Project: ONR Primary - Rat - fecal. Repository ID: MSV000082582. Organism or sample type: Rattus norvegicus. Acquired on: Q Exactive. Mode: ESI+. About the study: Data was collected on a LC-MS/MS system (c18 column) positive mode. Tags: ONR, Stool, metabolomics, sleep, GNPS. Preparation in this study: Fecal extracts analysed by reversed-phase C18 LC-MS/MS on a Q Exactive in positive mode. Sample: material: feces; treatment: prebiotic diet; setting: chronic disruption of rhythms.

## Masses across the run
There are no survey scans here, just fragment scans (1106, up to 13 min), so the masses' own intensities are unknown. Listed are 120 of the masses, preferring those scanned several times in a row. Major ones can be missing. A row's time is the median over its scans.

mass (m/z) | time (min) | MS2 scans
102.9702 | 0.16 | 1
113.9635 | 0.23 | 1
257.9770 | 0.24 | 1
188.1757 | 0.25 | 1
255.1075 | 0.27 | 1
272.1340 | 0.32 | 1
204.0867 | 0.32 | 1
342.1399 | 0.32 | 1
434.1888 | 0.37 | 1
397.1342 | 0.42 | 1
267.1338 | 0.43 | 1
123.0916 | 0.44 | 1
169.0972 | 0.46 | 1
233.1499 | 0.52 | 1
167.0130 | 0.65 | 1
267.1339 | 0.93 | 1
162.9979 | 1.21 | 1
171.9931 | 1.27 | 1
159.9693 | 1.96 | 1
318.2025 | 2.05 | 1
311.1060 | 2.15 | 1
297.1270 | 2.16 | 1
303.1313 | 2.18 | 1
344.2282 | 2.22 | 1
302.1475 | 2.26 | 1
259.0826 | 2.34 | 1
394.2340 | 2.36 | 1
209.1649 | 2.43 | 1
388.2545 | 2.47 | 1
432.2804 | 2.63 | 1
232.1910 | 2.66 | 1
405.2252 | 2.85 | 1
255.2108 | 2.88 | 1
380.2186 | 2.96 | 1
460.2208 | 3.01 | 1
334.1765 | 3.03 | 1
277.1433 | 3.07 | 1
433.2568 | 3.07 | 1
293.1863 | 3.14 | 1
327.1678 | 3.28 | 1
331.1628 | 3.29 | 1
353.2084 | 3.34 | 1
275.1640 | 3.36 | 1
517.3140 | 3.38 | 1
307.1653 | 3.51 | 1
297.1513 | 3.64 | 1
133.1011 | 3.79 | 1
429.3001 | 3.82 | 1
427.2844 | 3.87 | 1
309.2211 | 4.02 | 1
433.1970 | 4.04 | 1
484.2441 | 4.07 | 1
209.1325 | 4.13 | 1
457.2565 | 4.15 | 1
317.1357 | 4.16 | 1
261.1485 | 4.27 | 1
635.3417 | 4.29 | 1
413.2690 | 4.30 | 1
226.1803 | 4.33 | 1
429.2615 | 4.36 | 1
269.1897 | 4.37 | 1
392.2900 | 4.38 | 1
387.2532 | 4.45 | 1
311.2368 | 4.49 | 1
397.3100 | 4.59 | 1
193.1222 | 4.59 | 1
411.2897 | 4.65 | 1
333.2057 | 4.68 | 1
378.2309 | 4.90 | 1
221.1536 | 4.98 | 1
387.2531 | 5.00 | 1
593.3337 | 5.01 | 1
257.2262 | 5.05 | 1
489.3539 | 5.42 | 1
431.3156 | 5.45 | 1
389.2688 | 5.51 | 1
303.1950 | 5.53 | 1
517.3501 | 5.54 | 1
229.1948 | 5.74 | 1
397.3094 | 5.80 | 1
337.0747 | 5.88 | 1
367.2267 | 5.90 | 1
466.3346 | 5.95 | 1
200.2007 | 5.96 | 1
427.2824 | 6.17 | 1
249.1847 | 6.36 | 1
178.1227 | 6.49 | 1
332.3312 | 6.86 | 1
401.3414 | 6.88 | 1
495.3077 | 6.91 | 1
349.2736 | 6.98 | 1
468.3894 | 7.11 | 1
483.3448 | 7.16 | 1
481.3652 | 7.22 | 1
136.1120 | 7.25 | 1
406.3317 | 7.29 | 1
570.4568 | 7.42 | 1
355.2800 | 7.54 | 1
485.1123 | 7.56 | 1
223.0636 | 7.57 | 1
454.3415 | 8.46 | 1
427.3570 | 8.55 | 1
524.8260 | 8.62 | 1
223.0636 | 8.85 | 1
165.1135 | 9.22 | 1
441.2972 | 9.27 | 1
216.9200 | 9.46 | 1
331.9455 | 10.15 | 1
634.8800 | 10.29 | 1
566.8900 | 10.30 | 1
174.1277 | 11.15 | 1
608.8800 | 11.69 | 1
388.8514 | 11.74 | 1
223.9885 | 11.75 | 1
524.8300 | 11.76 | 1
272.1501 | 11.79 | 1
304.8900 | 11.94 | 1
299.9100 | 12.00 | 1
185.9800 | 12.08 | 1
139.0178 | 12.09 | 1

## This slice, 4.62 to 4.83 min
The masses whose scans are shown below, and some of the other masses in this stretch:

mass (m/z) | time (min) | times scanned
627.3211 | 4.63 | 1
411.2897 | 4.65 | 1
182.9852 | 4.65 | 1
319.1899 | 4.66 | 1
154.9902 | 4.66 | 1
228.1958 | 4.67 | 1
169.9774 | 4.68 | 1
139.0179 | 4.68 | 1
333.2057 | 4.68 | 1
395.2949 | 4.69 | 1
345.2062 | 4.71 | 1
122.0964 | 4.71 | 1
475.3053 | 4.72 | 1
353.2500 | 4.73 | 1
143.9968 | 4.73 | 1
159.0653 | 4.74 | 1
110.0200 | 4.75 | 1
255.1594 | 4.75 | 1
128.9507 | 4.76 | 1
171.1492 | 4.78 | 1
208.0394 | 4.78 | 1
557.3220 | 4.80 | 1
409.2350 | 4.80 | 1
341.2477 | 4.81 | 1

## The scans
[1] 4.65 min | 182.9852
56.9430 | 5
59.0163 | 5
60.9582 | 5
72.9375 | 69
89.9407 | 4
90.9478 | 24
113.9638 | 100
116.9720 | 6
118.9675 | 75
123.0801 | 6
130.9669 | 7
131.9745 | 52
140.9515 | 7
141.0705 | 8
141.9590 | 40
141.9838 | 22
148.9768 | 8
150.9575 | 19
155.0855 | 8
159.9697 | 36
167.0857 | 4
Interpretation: Reads as inorganic or metal-containing ion. (p = 0.80)

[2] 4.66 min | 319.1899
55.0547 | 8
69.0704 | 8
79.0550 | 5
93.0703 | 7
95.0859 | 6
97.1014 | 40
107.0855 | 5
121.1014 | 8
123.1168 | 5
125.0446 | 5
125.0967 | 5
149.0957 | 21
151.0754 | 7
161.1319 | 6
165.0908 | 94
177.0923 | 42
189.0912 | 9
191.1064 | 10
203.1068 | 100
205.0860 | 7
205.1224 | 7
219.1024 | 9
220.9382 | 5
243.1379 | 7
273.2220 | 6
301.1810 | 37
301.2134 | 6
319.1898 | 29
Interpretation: Likely formula C19H26O4 ([M+H]+, ion C19H27O4+). (p = 0.81).
Chance of each structure for C19H26O4 [M+H]+:
- Cc1c(C)c2c(c(C)c1O)C=CC(C)(CCCC(C)C(=O)O)O2 (in silico) (12%)
- none of these (88%)
Assigned peaks:
- 55.0547 C4H7+
- 69.0704 C5H9+
- 79.0550 C6H7+
- 93.0703 C7H9+
- 95.0859 C7H11+
- 97.1014 C7H13+
- 107.0855 C8H11+
- 121.1014 C9H13+
- 123.1168 C9H15+
- 125.0967 C8H13O+
- 149.0957 C10H13O+
- 151.0754 C9H11O2+
- 161.1319 C12H17+
- 165.0908 C10H13O2+
- 189.0912 C12H13O2+
- 191.1064 C12H15O2+
- 203.1068 C13H15O2+
- 205.0860 C12H13O3+
- 205.1224 C13H17O2+
- 219.1024 C13H15O3+
- 243.1379 C16H19O2+ (loss of C3H8O2)
- 301.1810 C19H25O3+ (loss of H2O)
- 319.1898 precursor

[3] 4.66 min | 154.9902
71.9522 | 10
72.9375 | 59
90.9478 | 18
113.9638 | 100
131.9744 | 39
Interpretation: Reads as inorganic or metal-containing ion. (p = 0.80)

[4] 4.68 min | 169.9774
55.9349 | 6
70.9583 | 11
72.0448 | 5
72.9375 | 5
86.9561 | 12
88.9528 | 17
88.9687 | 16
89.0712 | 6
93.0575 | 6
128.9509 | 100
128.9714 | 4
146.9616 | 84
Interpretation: Reads as inorganic or metal-containing ion. (p = 0.80)

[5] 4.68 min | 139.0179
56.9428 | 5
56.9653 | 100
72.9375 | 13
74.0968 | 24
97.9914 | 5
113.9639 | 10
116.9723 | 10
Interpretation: Reads as inorganic or metal-containing ion. (p = 0.80)

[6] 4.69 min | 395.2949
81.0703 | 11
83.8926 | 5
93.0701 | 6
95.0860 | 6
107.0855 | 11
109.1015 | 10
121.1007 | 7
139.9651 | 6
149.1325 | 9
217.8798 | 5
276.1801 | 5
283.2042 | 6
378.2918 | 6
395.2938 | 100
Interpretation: Ion formula probably C27H39O2+. (p = 0.80).
Chance of each structure:
- CC(C)=CCCC(C)=CCC(C=C(C)CCC=C(C)C)C1=CC(=O)C=C(C)C1=O as [M+H]+ (5%)
- Calcipotriol, C=C1C(=CC=C2CCCC3(C)C2CCC3C(C)C=CC(O)C2CC2)CC(O)CC1O as [M+H-H2O]+ (5%)
- CC(C)=CCCC(C=O)=CCCC(C)=CCCC(C)=CCC1=CC(=O)C=C(C)C1 as [M+H]+ (5%)
- none of these (85%)
Assigned peaks:
- 81.0703 C6H9+
- 93.0701 C7H9+
- 95.0860 C7H11+
- 107.0855 C8H11+
- 109.1015 C8H13+
- 121.1007 C9H13+
- 149.1325 C11H17+
- 378.2918 C27H38O+•
- 395.2938 precursor

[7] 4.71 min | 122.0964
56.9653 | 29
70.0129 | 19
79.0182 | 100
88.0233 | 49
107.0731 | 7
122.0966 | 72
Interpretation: Ion formula probably C8H12N+. This ion alone may not settle the call. Some main peaks are unassigned, so the spectrum may be mixed.

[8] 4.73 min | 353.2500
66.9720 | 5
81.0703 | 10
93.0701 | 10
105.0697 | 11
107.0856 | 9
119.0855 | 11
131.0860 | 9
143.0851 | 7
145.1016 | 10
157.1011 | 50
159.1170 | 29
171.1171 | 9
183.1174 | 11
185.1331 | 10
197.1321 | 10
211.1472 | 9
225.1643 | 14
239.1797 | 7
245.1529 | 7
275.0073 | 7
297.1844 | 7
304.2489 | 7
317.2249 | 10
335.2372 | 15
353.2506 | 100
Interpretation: By mass alone: 145.1016 C11H13+, 143.0851 C11H11+, 131.0860 C10H11+, 119.0855 C9H11+, 107.0856 C8H11+, 105.0697 C8H9+, 93.0701 C7H9+, 81.0703 C6H9+.

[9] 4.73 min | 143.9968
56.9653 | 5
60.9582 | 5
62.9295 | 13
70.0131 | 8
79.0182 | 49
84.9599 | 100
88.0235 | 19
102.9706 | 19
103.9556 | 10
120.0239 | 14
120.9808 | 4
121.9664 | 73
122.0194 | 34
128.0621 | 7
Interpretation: Reads as inorganic or metal-containing ion. A better scan would help confirm this. (p = 0.78)

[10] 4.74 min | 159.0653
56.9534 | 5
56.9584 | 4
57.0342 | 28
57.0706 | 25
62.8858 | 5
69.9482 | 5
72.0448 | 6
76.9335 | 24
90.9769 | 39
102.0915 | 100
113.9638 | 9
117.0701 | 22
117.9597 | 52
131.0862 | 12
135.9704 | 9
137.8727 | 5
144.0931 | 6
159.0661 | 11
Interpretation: Ion formula probably C7H11O4+. A better scan would help confirm this.

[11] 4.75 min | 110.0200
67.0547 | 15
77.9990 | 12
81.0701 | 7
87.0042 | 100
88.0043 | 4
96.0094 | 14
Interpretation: No confident match or formula.

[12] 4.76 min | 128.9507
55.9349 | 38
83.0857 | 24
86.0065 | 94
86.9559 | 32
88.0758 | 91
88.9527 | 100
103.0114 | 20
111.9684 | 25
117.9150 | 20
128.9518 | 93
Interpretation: Likely iron adduct ion: FeC2H3NO2+. A better scan would help confirm this. (p = 0.95)

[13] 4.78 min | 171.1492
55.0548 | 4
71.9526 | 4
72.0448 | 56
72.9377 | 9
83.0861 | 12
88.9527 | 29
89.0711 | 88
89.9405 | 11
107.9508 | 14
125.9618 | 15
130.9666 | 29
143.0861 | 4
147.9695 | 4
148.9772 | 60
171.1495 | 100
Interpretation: The ion is C9H19N2O+.

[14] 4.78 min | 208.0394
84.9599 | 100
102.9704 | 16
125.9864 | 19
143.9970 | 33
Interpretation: Likely calcium adduct ion: CaC7H10N3O2+. (p = 0.80)

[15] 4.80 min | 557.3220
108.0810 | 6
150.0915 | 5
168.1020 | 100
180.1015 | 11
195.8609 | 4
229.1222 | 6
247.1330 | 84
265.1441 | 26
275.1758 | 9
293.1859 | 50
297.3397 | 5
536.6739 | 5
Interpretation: By mass alone: 108.0810 C7H10N+. Ranked ion formulas (unconfirmed): C31H45N2O7+ 0.45.

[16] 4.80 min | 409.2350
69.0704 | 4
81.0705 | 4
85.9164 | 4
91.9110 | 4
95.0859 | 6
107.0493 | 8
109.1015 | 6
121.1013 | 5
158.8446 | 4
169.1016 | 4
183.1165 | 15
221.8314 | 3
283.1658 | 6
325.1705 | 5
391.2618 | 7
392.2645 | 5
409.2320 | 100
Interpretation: By mass alone: 169.1016 C13H13+, 121.1013 C9H13+, 109.1015 C8H13+, 107.0493 C7H7O+, 95.0859 C7H11+, 81.0705 C6H9+, 69.0704 C5H9+.

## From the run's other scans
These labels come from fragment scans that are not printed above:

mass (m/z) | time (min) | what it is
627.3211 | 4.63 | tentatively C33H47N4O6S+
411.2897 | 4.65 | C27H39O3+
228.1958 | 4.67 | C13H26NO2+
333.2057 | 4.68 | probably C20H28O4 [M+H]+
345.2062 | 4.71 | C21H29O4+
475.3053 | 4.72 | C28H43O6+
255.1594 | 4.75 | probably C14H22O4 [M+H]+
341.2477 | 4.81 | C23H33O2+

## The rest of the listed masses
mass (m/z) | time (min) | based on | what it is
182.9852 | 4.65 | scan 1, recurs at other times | probably an inorganic or metal-containing ion (perhaps background, or a peak's tail)
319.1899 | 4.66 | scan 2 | probably C19H26O4 [M+H]+
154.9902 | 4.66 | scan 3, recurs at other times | probably an inorganic or metal-containing ion (perhaps background, or a peak's tail)
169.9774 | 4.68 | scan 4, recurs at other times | probably an inorganic or metal-containing ion (perhaps background, or a peak's tail)
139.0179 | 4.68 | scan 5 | probably an inorganic or metal-containing ion
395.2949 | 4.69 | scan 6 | tentatively C27H39O2+
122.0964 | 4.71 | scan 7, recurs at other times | tentatively C8H12N+ (the spectrum may be mixed) (perhaps background, or a peak's tail)
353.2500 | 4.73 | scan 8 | not assigned
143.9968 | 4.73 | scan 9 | probably an inorganic or metal-containing ion
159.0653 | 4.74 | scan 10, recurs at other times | tentatively C7H11O4+ (perhaps background, or a peak's tail)
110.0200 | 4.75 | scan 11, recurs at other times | not assigned (perhaps background, or a peak's tail)
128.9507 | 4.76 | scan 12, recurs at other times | probably an iron adduct ion (perhaps background, or a peak's tail)
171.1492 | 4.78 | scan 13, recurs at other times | probably C9H19N2O+ (perhaps background, or a peak's tail)
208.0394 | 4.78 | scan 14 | probably a calcium adduct ion
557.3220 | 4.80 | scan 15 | not assigned
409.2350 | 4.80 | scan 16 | not assigned